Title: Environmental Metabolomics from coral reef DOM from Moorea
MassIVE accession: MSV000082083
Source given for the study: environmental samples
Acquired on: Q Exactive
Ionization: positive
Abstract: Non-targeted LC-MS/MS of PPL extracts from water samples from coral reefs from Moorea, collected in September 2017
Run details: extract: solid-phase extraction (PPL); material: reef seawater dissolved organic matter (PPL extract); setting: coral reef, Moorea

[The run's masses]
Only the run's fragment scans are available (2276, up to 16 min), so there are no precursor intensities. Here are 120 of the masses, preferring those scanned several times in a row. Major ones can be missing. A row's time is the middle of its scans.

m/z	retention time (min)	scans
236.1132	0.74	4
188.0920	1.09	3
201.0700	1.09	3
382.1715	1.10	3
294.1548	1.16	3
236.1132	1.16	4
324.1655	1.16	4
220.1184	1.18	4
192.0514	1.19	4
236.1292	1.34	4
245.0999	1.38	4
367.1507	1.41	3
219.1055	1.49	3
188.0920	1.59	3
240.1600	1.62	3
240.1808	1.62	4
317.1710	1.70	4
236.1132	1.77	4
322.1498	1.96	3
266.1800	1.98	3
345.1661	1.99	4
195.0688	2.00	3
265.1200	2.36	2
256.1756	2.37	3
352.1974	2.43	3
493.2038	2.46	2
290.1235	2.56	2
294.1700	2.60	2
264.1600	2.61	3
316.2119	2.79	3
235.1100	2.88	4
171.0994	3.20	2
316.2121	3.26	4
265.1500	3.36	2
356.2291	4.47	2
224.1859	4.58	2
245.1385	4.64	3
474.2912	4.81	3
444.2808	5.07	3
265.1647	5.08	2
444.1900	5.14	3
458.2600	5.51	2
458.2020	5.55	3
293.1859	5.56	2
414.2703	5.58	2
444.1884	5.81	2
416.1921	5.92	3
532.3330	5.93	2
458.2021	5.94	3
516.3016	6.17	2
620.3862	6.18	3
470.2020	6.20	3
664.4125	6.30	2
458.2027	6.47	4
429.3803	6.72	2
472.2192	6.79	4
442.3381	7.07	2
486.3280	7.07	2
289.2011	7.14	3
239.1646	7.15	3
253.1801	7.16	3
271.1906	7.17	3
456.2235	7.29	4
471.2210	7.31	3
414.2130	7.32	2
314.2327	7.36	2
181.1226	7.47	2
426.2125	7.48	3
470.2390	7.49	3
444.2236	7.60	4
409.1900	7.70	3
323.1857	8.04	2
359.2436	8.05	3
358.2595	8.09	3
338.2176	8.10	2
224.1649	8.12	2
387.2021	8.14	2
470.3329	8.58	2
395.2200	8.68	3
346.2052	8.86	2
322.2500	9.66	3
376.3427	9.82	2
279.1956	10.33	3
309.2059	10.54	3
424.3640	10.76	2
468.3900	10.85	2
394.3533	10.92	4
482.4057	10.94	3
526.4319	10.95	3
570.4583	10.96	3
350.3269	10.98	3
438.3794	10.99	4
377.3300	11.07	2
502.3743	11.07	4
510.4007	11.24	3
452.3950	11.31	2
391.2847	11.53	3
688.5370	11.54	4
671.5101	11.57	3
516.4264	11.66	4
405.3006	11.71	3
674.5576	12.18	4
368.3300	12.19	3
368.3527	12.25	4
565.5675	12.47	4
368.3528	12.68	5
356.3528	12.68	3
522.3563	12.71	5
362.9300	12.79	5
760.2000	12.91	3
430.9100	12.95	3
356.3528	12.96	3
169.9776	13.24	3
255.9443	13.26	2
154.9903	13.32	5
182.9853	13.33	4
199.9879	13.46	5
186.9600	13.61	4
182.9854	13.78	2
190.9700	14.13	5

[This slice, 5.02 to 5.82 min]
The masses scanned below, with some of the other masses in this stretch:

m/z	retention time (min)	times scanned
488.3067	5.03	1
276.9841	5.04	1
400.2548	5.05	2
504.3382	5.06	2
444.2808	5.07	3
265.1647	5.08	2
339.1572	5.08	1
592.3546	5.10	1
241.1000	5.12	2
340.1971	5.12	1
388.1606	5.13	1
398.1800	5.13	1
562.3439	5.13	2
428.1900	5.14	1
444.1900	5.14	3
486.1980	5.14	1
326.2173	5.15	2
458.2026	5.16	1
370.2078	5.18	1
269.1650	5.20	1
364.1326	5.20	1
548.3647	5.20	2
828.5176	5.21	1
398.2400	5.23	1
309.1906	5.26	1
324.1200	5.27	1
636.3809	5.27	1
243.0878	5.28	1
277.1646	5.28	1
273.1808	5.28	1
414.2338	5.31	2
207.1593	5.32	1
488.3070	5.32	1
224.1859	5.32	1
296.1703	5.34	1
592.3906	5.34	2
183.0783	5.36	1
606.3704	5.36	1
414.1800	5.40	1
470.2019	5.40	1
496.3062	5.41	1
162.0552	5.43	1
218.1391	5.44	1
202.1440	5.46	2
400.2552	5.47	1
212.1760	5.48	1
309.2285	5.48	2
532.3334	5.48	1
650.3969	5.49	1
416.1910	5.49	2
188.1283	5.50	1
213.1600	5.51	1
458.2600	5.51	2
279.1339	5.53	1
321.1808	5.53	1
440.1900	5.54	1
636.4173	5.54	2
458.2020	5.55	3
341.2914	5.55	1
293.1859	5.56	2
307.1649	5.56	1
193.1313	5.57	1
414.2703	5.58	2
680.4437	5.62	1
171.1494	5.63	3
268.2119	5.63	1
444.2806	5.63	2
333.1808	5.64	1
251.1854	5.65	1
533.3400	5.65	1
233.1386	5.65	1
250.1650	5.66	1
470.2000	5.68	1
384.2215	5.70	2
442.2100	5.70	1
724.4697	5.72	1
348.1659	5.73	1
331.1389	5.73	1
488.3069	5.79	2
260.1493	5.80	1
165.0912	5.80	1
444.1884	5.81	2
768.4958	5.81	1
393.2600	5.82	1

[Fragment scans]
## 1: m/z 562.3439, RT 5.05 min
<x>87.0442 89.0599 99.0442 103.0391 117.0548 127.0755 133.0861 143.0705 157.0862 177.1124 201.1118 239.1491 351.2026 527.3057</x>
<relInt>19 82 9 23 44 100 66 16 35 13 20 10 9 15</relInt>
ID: Ion C24H52NO13+, likely [M+NH4]+ of C24H48O13; structure open.
Peak assignments:
- 87.0442 C4H7O2+
- 89.0599 C4H9O2+
- 99.0442 C5H7O2+
- 103.0391 C4H7O3+
- 117.0548 C5H9O3+
- 127.0755 C7H11O2+
- 133.0861 C6H13O3+
- 143.0705 C7H11O3+
- 157.0862 C8H13O3+
- 177.1124 C8H17O4+
- 201.1118 C10H17O4+
- 239.1491 C10H23O6+
- 527.3057 C24H47O12+

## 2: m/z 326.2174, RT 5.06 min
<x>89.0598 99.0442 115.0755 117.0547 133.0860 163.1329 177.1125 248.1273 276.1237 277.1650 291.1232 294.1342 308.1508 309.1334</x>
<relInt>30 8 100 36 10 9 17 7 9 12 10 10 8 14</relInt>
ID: Ion C14H32NO7+, likely [M+NH4]+ of C14H28O7; structure open.
Peak assignments:
- 89.0598 C4H9O2+
- 99.0442 C5H7O2+
- 115.0755 C6H11O2+
- 117.0547 C5H9O3+
- 133.0860 C6H13O3+
- 163.1329 C8H19O3+
- 177.1125 C8H17O4+
- 277.1650 C13H25O6+

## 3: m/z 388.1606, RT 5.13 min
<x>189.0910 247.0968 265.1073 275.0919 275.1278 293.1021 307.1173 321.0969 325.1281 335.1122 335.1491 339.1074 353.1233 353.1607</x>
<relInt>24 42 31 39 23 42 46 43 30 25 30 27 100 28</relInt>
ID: Ion formula C17H26NO9+; adduct and structure open.
Peak assignments:
- 189.0910 C12H13O2+
- 247.0968 C14H15O4+
- 265.1073 C14H17O5+
- 275.0919 C15H15O5+
- 275.1278 C16H19O4+
- 293.1021 C15H17O6+
- 307.1173 C16H19O6+
- 321.0969 C16H17O7+
- 325.1281 C16H21O7+
- 335.1122 C17H19O7+
- 339.1074 C16H19O8+
- 353.1233 C17H21O8+

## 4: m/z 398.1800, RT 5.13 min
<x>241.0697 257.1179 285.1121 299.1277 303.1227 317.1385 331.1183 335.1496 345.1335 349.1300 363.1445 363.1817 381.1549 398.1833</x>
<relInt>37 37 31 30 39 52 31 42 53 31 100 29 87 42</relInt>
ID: Ion C19H28NO8+, likely [M+NH4]+ of C19H24O8; structure open.
Peak assignments:
- 257.1179 C16H17O3+
- 285.1121 C17H17O4+
- 299.1277 C18H19O4+
- 303.1227 C17H19O5+
- 317.1385 C18H21O5+
- 331.1183 C18H19O6+
- 335.1496 C18H23O6+
- 345.1335 C19H21O6+
- 363.1445 C19H23O7+
- 381.1549 C19H25O8+
- 398.1833 precursor

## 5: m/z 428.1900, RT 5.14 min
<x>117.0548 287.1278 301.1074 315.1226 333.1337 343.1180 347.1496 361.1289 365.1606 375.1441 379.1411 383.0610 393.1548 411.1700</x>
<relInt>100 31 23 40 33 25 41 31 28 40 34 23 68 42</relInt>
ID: Ion C20H30NO9+, likely [M+NH4]+ of C20H26O9; structure open.
Peak assignments:
- 117.0548 C5H9O3+
- 287.1278 C17H19O4+
- 301.1074 C17H17O5+
- 315.1226 C18H19O5+
- 333.1337 C18H21O6+
- 343.1180 C19H19O6+
- 347.1496 C19H23O6+
- 361.1289 C19H21O7+
- 365.1606 C19H25O7+
- 375.1441 C20H23O7+
- 393.1548 C20H25O8+

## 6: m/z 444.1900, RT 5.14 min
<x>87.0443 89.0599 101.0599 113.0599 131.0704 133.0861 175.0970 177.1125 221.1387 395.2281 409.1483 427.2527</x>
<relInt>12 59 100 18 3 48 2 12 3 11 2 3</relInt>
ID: Low-mass fragments fit 133.0861 C6H13O3+, 113.0599 C6H9O2+, 101.0599 C5H9O2+, 89.0599 C4H9O2+, 87.0443 C4H7O2+. Often a marker: 133.0861 (polyethylene glycol unit), 89.0599 (polyethylene glycol unit); isomers are possible. Tentative formulas, best first: C19H31N3O7P+, score 0.43.

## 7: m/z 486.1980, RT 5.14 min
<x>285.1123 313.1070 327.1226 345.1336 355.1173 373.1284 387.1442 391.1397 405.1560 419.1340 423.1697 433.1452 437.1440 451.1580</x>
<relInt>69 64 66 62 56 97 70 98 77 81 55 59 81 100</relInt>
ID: Ion formula C22H32NO11+; adduct and structure open.
Peak assignments:
- 327.1226 C19H19O5+
- 345.1336 C19H21O6+
- 355.1173 C20H19O6+
- 373.1284 C20H21O7+
- 387.1442 C21H23O7+
- 391.1397 C20H23O8+
- 405.1560 C21H25O8+
- 419.1340 C21H23O9+
- 437.1440 C21H25O10+

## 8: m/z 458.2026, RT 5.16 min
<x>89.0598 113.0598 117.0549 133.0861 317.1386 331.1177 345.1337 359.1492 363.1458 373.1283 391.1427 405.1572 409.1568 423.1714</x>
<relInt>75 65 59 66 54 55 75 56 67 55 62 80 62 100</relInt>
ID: Ion formula C21H32NO10+; adduct and structure open.
Peak assignments:
- 89.0598 C4H9O2+
- 113.0598 C6H9O2+
- 117.0549 C5H9O3+
- 133.0861 C6H13O3+
- 317.1386 C18H21O5+
- 331.1177 C18H19O6+
- 345.1337 C19H21O6+
- 359.1492 C20H23O6+
- 373.1283 C20H21O7+

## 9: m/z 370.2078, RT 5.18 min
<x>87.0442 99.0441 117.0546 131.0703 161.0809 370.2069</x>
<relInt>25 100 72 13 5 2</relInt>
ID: Tentatively COC(=O)CCOCCOCCOCCOCCOCCC(=O)O or a related isomer (C15H28O9, [M+NH4]+). Class: Carboxylic acids and derivatives.
Peak assignments:
- 87.0442 C4H7O2+
- 99.0441 C5H7O2+
- 117.0546 C5H9O3+
- 131.0703 C6H11O3+
- 161.0809 C7H13O4+
- 370.2069 precursor
Candidates for C15H28O9 [M+NH4]+, with the chance of each:
- COC(=O)CCOCCOCCOCCOCCOCCC(=O)O 36%
- COC(=O)CCOCCOCCOCCOCCOCC(=O)OC 16%
- none of these 48%

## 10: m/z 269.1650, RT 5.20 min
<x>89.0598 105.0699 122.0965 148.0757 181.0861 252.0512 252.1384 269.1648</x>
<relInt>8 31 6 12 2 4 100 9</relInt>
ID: Likely 2-(2-aminoethyl)-N-(2-phenylethyl)benzamide, NCCc1ccccc1C(=O)NCCc1ccccc1 (C17H20N2O, [M+H]+).
Peak assignments:
- 105.0699 C8H9+ (*CCc1ccccc1)
- 122.0965 C8H12N+
- 148.0757 C9H10NO+
- 252.1384 C17H18NO+
- 269.1648 precursor
Candidates for C17H20N2O [M+H]+, with the chance of each:
- 2-(2-aminoethyl)-N-(2-phenylethyl)benzamide, NCCc1ccccc1C(=O)NCCc1ccccc1 74%
- none of these 26%

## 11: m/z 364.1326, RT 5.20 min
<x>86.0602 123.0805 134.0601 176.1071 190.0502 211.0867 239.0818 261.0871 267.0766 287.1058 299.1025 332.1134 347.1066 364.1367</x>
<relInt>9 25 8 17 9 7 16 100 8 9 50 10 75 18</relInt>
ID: Best ion formula, uncertain: C17H22N3O4S+.
Peak assignments:
- 86.0602 C4H8NO+
- 123.0805 C8H11O+
- 134.0601 C8H8NO+
- 176.1071 C11H14NO+
- 190.0502 C10H8NO3+
- 211.0867 C13H11N2O+
- 239.0818 C14H11N2O2+
- 261.0871 C13H13N2O4+
- 267.0766 C15H11N2O3+
- 287.1058 C12H19N2O4S+
- 299.1025 C16H15N2O4+
- 347.1066 C17H19N2O4S+
- 364.1367 precursor

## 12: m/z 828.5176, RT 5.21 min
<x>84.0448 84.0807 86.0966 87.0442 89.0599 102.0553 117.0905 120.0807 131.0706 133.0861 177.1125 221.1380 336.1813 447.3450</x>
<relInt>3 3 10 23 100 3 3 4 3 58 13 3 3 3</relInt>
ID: Tentatively OCCOCCOCCOCCOCCOCCOCCOCCOCCOCCOCCOCCOCCOCCOCCOCCOCCOCCO (C36H74O19, [M+NH4]+). Class: Organooxygen compounds.
Peak assignments:
- 87.0442 C4H7O2+
- 89.0599 C4H9O2+
- 133.0861 C6H13O3+
- 177.1125 C8H17O4+
Candidates for C36H74O19 [M+NH4]+, with the chance of each:
- OCCOCCOCCOCCOCCOCCOCCOCCOCCOCCOCCOCCOCCOCCOCCOCCOCCOCCO 69%
- none of these 31%

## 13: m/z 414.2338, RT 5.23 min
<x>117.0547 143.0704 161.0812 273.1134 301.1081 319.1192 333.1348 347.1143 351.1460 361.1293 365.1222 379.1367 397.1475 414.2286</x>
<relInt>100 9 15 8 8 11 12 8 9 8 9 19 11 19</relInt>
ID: Tentatively COC(=O)CCOCCOCCOCCOCCOCCOCC(=O)OC or a related isomer (C17H32O10, [M+NH4]+). Class: Carboxylic acids and derivatives. A better scan would help confirm this.
Peak assignments:
- 117.0547 C5H9O3+
- 143.0704 C7H11O3+
- 161.0812 C7H13O4+
Candidates for C17H32O10 [M+NH4]+, with the chance of each:
- COC(=O)CCOCCOCCOCCOCCOCCOCC(=O)OC 24%
- COC(=O)CCOCCOCCOCCOCCOCCOCCC(=O)O 5%
- none of these 71%

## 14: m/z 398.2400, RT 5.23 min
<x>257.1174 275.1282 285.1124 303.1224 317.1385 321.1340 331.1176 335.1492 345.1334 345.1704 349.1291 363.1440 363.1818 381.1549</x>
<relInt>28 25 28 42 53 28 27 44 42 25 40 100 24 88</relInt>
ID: No annotation.

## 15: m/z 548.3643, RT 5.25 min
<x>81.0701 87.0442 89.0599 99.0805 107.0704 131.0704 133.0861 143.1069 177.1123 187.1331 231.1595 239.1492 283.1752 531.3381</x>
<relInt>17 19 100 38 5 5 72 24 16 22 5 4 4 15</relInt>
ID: Ion C24H54NO12+, likely [M+NH4]+ of C24H50O12; structure open. Class: Organooxygen compounds.
Peak assignments:
- 81.0701 C6H9+
- 87.0442 C4H7O2+
- 89.0599 C4H9O2+
- 99.0805 C6H11O+
- 107.0704 C4H11O3+
- 131.0704 C6H11O3+
- 133.0861 C6H13O3+
- 143.1069 C8H15O2+
- 177.1123 C8H17O4+
- 187.1331 C10H19O3+
- 231.1595 C12H23O4+
- 239.1492 C10H23O6+
- 531.3381 C24H51O12+

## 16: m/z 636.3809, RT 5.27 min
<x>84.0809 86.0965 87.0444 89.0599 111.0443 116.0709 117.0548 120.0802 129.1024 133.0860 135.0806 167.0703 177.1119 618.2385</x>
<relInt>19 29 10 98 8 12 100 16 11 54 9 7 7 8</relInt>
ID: Ion formula C27H58NO15+; adduct and structure open. Class: Carboxylic acids and derivatives.
Peak assignments:
- 87.0444 C4H7O2+
- 89.0599 C4H9O2+
- 111.0443 C6H7O2+
- 117.0548 C5H9O3+
- 133.0860 C6H13O3+
- 135.0806 C9H11O+
- 167.0703 C9H11O3+
- 177.1119 C8H17O4+

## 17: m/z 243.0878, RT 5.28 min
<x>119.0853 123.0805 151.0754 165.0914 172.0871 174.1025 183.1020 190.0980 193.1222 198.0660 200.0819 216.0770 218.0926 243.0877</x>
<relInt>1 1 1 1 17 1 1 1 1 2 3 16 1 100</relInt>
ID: Level 2: lumichrome | C12H10N4O2 | [M+H]+ | n1c2cc(C)c(C)cc2nc2c(=O)[nH]c(=O)[nH]c12.
Peak assignments:
- 172.0871 C10H10N3+
- 198.0660 C11H8N3O+
- 200.0819 C11H10N3O+
- 216.0770 C11H10N3O2+
- 243.0877 precursor

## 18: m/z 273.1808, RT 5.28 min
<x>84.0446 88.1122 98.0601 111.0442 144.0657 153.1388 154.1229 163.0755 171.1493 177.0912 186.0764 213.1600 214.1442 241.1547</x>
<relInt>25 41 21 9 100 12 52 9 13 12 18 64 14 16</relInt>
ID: Ion C13H25N2O4+, likely [M+H]+ of C13H24N2O4; structure open. Class: Carboxylic acids and derivatives.
Peak assignments:
- 84.0446 C4H6NO+
- 88.1122 C5H14N+
- 98.0601 C5H8NO+
- 111.0442 C6H7O2+
- 144.0657 C6H10NO3+
- 153.1388 C9H17N2+
- 154.1229 C9H16NO+
- 163.0755 C10H11O2+
- 171.1493 C9H19N2O+
- 177.0912 C11H13O2+
- 186.0764 C8H12NO4+
- 213.1600 C11H21N2O2+
- 214.1442 C11H20NO3+
- 241.1547 C12H21N2O3+

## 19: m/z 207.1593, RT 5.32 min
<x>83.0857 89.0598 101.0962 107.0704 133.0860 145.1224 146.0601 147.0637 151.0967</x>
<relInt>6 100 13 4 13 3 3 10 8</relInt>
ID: [M+H]+ of C10H22O4: Triethylene glycol monobutyl ether, CCCCOCCOCCOCCO. Class: Organooxygen compounds.
Peak assignments:
- 83.0857 C6H11+
- 89.0598 C4H9O2+ (*CCOCCO)
- 101.0962 C6H13O+ (*CCOCCCC)
- 133.0860 C6H13O3+ (*CCOCCOCCO)
- 151.0967 C6H15O4+ (*OCCOCCOCCO)
Candidates for C10H22O4 [M+H]+, with the chance of each:
- Triethylene glycol monobutyl ether, CCCCOCCOCCOCCO 97%
- none of these 3%

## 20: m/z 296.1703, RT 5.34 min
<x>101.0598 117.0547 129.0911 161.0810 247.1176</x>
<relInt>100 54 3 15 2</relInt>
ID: Ion formula C12H26NO7+; adduct and structure open.
Peak assignments:
- 101.0598 C5H9O2+
- 117.0547 C5H9O3+
- 161.0810 C7H13O4+

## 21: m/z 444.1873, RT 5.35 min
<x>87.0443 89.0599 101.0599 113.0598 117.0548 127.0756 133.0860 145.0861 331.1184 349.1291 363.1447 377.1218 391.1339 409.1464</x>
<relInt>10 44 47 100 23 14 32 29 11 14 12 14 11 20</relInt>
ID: Ion C20H30NO10+, likely [M+NH4]+ of C20H26O10; structure open.
Peak assignments:
- 87.0443 C4H7O2+
- 89.0599 C4H9O2+
- 101.0599 C5H9O2+
- 113.0598 C6H9O2+
- 117.0548 C5H9O3+
- 127.0756 C7H11O2+
- 133.0860 C6H13O3+
- 145.0861 C7H13O3+
- 331.1184 C18H19O6+
- 349.1291 C18H21O7+
- 363.1447 C19H23O7+

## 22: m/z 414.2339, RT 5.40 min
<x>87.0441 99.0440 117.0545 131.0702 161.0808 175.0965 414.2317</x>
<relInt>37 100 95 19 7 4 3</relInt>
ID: Ion C17H36NO10+, likely [M+NH4]+ of C17H32O10; structure open. Class: Carboxylic acids and derivatives.
Peak assignments:
- 87.0441 C4H7O2+
- 99.0440 C5H7O2+
- 117.0545 C5H9O3+
- 131.0702 C6H11O3+
- 161.0808 C7H13O4+
- 175.0965 C8H15O4+
- 414.2317 precursor
Candidates for C17H32O10 [M+NH4]+, with the chance of each:
- COC(=O)CCOCCOCCOCCOCCOCCOCCC(=O)O 22%
- COC(=O)CCOCCOCCOCCOCCOCCOCC(=O)OC 10%
- none of these 68%

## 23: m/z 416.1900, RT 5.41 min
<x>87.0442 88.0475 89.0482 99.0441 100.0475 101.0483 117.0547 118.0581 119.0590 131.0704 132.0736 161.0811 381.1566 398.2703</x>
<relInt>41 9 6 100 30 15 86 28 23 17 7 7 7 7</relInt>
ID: Low-mass fragments fit 161.0811 C7H13O4+, 131.0704 C6H11O3+, 117.0547 C5H9O3+, 99.0441 C5H7O2+, 87.0442 C4H7O2+.

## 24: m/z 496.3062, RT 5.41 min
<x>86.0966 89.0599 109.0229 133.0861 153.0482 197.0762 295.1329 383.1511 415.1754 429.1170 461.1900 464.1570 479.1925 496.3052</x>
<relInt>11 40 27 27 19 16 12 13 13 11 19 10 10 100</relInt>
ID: Low-mass fragments fit 133.0861 C6H13O3+, 89.0599 C4H9O2+, 86.0966 C5H12N+. Often a marker: 133.0861 (polyethylene glycol unit), 89.0599 (polyethylene glycol unit), 86.0966 (leucine or isoleucine immonium); isomers are possible.

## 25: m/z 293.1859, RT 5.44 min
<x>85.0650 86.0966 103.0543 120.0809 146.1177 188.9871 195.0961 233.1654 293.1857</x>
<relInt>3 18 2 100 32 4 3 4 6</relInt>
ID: Ion C16H25N2O3+, likely [M+H]+ of C16H24N2O3; structure open.
Peak assignments:
- 86.0966 C5H12N+
- 120.0809 C8H10N+
- 146.1177 C7H16NO2+
- 293.1857 precursor
Candidates for C16H24N2O3 [M+H]+, with the chance of each:
- COC(=O)C(CC(C)C)NC(=O)C(N)Cc1ccccc1 46%
- COC(=O)C(Cc1ccccc1)NC(=O)C(N)CC(C)C 7%
- CCC(C)C(NC(=O)C(N)Cc1ccccc1)C(=O)OC (in silico) 3%
- none of these 44%

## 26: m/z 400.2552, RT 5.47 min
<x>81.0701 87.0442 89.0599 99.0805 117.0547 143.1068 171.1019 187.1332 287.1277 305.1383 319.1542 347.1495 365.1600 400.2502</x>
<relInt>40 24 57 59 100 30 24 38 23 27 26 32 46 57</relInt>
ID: Low-mass fragments fit 171.1019 C9H15O3+, 143.1068 C8H15O2+, 117.0547 C5H9O3+, 99.0805 C6H11O+, 89.0599 C4H9O2+, 87.0442 C4H7O2+, 81.0701 C6H9+. Often a marker: 89.0599 (polyethylene glycol unit); isomers are possible.

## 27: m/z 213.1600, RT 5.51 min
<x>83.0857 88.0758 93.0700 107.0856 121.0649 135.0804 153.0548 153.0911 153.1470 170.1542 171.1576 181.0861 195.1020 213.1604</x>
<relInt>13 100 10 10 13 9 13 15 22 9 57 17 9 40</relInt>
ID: Ion C11H21N2O2+, likely [M+H]+ of C11H20N2O2; structure open.
Peak assignments:
- 83.0857 C6H11+
- 88.0758 C4H10NO+
- 93.0700 C7H9+
- 107.0856 C8H11+
- 121.0649 C8H9O+
- 135.0804 C9H11O+
- 153.0911 C9H13O2+
- 170.1542 C10H20NO+
- 213.1604 precursor
Candidates for C11H20N2O2 [M+H]+, with the chance of each:
- N-cyclohexylmorpholine-4-carboxamide, O=C(NC1CCCCC1)N1CCOCC1 49%
- none of these 51%

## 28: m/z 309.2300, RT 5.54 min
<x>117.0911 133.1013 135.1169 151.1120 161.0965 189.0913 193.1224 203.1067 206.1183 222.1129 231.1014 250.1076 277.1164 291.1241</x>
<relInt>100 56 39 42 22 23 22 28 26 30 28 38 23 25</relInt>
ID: Low-mass fragments fit 135.1169 C10H15+, 133.1013 C10H13+, 117.0911 C6H13O2+.

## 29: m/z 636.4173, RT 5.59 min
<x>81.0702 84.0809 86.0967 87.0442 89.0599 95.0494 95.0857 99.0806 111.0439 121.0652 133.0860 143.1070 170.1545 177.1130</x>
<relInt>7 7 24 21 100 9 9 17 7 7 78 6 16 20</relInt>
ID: Ion formula C28H62NO14+; adduct and structure open. A better scan would help confirm this.
Peak assignments:
- 81.0702 C6H9+
- 87.0442 C4H7O2+
- 89.0599 C4H9O2+
- 95.0494 C6H7O+
- 95.0857 C7H11+
- 99.0806 C6H11O+
- 111.0439 C6H7O2+
- 121.0652 C8H9O+
- 133.0860 C6H13O3+
- 143.1070 C8H15O2+
- 170.1545 C10H20NO+
- 177.1130 C8H17O4+

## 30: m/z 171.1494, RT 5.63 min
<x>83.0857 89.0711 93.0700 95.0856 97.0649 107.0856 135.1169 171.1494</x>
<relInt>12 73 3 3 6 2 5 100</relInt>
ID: Ion C9H19N2O+, likely [M+H]+ of C9H18N2O; structure open.
Peak assignments:
- 83.0857 C6H11+
- 89.0711 C3H9N2O+
- 97.0649 C6H9O+
- 171.1494 precursor
Candidates for C9H18N2O [M+H]+, with the chance of each:
- 3-Cyclohexyl-1,1-dimethylurea, CN(C)C(=O)NC1CCCCC1 14%
- 1-Cyclohexyl-3-ethylurea, CCNC(=O)NC1CCCCC1 5%
- none of these 81%

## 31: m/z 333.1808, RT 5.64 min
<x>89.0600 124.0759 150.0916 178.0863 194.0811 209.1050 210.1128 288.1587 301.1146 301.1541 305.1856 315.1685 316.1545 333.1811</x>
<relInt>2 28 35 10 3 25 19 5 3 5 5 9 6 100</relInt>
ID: Best ion formula, uncertain: C18H25N2O4+.
Peak assignments:
- 124.0759 C7H10NO+
- 150.0916 C9H12NO+
- 178.0863 C10H12NO2+
- 194.0811 C10H12NO3+
- 209.1050 C11H15NO3+•
- 210.1128 C11H16NO3+
- 301.1541 C17H21N2O3+
- 305.1856 C17H25N2O3+
- 316.1545 C18H22NO4+
- 333.1811 precursor

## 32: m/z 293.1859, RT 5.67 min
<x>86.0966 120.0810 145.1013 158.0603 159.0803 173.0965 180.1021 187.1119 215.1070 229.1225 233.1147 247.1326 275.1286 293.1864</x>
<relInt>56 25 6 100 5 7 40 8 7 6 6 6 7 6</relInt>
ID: Tentatively COC(=O)C(Cc1ccccc1)NC(=O)C(N)CC(C)C or a related isomer (C16H24N2O3, [M+H]+). Class: Carboxylic acids and derivatives.
Peak assignments:
- 86.0966 C5H12N+
- 120.0810 C8H10N+
- 145.1013 C11H13+
- 158.0603 C10H8NO+
- 159.0803 C11H11O+
- 173.0965 C12H13O+
- 180.1021 C10H14NO2+
- 187.1119 C13H15O+
- 215.1070 C14H15O2+
- 229.1225 C15H17O2+
- 247.1326 C15H19O3+
- 293.1864 precursor
Candidates for C16H24N2O3 [M+H]+, with the chance of each:
- COC(=O)C(Cc1ccccc1)NC(=O)C(N)CC(C)C 39%
- none of these 61%

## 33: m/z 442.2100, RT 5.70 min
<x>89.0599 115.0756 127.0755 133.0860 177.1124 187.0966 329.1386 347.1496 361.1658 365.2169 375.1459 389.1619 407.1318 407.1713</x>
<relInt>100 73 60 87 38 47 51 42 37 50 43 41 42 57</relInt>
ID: Low-mass fragments fit 133.0860 C6H13O3+, 127.0755 C7H11O2+, 115.0756 C6H11O2+, 89.0599 C4H9O2+. Often a marker: 133.0860 (polyethylene glycol unit), 89.0599 (polyethylene glycol unit); isomers are possible. Tentative formulas, best first: C21H33ClN3O5+, score 0.09.

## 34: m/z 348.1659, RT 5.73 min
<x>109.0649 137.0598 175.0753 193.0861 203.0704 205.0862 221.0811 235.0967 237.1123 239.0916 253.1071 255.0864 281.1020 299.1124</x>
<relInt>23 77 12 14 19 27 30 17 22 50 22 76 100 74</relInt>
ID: Ion C15H26NO8+, likely [M+NH4]+ of C15H22O8; structure open.
Peak assignments:
- 109.0649 C7H9O+
- 137.0598 C8H9O2+
- 175.0753 C11H11O2+
- 203.0704 C12H11O3+
- 205.0862 C12H13O3+
- 221.0811 C12H13O4+
- 235.0967 C13H15O4+
- 237.1123 C13H17O4+
- 239.0916 C12H15O5+
- 253.1071 C13H17O5+
- 255.0864 C12H15O6+
- 281.1020 C14H17O6+
- 299.1124 C14H19O7+

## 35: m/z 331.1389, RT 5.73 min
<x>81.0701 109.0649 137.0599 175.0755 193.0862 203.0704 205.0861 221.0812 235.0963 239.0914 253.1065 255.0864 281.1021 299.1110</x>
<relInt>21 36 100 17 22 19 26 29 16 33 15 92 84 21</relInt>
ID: Comes out with scan 34, and together they fit one molecule, C15H22O8, as [M+NH4]+ there and [M+H]+ here. So this ion is probably C15H23O8+.
Peak assignments:
- 81.0701 C6H9+
- 109.0649 C7H9O+
- 137.0599 C8H9O2+
- 175.0755 C11H11O2+
- 193.0862 C11H13O3+
- 203.0704 C12H11O3+
- 205.0861 C12H13O3+
- 221.0812 C12H13O4+
- 235.0963 C13H15O4+
- 239.0914 C12H15O5+
- 253.1065 C13H17O5+
- 255.0864 C12H15O6+
- 281.1021 C14H17O6+

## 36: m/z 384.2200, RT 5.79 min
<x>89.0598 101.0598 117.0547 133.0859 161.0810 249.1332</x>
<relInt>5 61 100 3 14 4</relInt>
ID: Low-mass fragments fit 161.0810 C7H13O4+, 117.0547 C5H9O3+, 101.0598 C5H9O2+. Tentative formulas, best first: C20H34NO4S+, score 0.32.

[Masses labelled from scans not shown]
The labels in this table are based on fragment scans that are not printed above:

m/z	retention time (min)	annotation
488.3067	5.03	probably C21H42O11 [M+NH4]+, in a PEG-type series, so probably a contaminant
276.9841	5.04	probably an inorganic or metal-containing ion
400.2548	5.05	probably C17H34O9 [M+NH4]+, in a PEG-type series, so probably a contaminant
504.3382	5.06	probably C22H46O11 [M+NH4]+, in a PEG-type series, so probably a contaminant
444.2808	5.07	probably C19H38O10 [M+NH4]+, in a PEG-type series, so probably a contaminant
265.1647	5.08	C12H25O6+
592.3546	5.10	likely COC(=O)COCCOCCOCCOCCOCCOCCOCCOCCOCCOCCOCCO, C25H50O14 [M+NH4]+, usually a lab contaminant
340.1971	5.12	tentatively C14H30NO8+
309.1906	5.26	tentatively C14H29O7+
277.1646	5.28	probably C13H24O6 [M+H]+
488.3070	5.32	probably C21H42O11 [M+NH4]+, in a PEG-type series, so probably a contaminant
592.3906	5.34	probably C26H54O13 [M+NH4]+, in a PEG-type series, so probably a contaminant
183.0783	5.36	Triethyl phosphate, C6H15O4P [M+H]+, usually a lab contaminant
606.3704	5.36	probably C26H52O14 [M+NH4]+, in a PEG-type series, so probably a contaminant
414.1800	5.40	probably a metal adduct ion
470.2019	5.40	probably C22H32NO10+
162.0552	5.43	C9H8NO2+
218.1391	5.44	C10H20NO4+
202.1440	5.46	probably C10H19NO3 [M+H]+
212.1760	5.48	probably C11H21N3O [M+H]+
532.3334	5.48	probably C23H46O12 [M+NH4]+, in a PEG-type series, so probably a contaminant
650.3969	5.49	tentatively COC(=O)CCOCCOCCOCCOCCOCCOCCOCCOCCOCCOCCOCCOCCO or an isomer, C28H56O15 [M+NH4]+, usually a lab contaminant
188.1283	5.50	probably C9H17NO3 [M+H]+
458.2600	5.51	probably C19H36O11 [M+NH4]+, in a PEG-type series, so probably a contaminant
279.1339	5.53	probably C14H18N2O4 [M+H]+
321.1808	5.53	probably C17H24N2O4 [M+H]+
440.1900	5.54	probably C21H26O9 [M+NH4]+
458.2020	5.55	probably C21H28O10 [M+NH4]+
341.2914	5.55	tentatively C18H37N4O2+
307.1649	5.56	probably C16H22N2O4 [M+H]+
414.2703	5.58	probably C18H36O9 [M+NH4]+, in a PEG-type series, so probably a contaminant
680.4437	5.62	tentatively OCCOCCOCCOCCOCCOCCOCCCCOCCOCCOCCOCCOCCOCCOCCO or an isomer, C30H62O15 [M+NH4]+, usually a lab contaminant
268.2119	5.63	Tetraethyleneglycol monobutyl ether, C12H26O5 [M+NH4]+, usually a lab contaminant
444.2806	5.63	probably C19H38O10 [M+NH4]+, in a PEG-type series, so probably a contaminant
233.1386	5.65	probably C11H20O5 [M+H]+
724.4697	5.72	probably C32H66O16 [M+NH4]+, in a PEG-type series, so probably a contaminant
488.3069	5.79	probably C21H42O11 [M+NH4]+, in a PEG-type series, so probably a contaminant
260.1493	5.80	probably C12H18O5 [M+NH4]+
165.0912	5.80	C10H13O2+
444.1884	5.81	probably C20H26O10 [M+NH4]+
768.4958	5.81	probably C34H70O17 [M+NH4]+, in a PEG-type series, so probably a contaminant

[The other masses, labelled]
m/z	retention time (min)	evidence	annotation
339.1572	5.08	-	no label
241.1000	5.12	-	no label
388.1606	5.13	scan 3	C17H26NO9+
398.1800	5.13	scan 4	probably C19H24O8 [M+NH4]+
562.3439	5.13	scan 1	probably C24H48O13 [M+NH4]+, in a PEG-type series, so probably a contaminant
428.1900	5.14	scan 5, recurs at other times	probably C20H26O9 [M+NH4]+ (perhaps background, or a peak's tail)
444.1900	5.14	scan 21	probably C20H26O10 [M+NH4]+
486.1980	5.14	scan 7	C22H32NO11+
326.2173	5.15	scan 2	probably C14H28O7 [M+NH4]+, in a PEG-type series, so probably a contaminant
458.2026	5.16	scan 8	C21H32NO10+
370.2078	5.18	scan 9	tentatively COC(=O)CCOCCOCCOCCOCCOCCC(=O)O or an isomer, C15H28O9 [M+NH4]+, usually a lab contaminant
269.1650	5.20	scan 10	likely 2-(2-aminoethyl)-N-(2-phenylethyl)benzamide, C17H20N2O [M+H]+
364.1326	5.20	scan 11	tentatively C17H22N3O4S+
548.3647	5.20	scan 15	probably C24H50O12 [M+NH4]+, in a PEG-type series, so probably a contaminant
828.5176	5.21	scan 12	tentatively OCCOCCOCCOCCOCCOCCOCCOCCOCCOCCOCCOCCOCCOCCOCCOCCOCCOCCO, C36H74O19 [M+NH4]+, usually a lab contaminant
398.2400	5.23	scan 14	no label
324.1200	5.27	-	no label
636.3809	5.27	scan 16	C27H58NO15+, in a PEG-type series, so probably a contaminant
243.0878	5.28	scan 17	putatively lumichrome, C12H10N4O2 [M+H]+
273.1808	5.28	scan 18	probably C13H24N2O4 [M+H]+
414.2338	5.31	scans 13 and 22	tentatively COC(=O)CCOCCOCCOCCOCCOCCOCC(=O)OC or an isomer, C17H32O10 [M+NH4]+, usually a lab contaminant
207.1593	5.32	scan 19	Triethylene glycol monobutyl ether, C10H22O4 [M+H]+, usually a lab contaminant
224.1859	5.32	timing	probably [M+NH4]+ of the molecule that gives 207.1593 (Triethylene glycol monobutyl ether), usually a lab contaminant
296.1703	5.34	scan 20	C12H26NO7+
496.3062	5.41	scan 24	no label
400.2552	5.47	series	probably an ethoxylated polymer, in a series with steps of C2H4O
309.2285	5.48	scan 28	no label
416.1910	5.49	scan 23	no label
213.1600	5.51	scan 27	probably C11H20N2O2 [M+H]+
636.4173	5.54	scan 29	probably C28H62NO14+, in a PEG-type series, so probably a contaminant
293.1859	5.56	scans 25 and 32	tentatively COC(=O)C(Cc1ccccc1)NC(=O)C(N)CC(C)C or an isomer, C16H24N2O3 [M+H]+
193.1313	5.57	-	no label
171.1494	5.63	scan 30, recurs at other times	probably C9H18N2O [M+H]+ (perhaps background, or a peak's tail)
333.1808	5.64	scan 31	tentatively C18H25N2O4+
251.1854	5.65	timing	probably [M+H]+ of the molecule that gives 268.2119 (Tetraethyleneglycol monobutyl ether), usually a lab contaminant
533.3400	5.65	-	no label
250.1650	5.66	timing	probably [M+NH4]+ of the molecule that gives 233.1386 (C11H20O5)
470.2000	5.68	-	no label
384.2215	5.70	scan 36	no label
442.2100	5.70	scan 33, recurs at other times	no label (perhaps background, or a peak's tail)
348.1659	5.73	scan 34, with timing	probably [M+NH4]+ of the molecule that gives 331.1389 (C15H22O8)
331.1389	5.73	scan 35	probably C15H22O8 [M+H]+
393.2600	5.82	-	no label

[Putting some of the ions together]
- At 5.32 min, 2 masses probably come from one molecule, Triethylene glycol monobutyl ether (C10H22O4), usually a lab contaminant: 207.1593 [M+H]+ and 224.1859 [M+NH4]+.
- At 5.63 min, 2 masses probably come from one molecule, Tetraethyleneglycol monobutyl ether (C12H26O5), usually a lab contaminant: 268.2119 [M+NH4]+ and 251.1854 [M+H]+.
- At 5.65 min, 2 masses probably come from one molecule, C11H20O5: 233.1386 [M+H]+ and 250.1650 [M+NH4]+.
- At 5.73 min, 2 masses probably come from one molecule, C15H22O8: 331.1389 [M+H]+ and 348.1659 [M+NH4]+.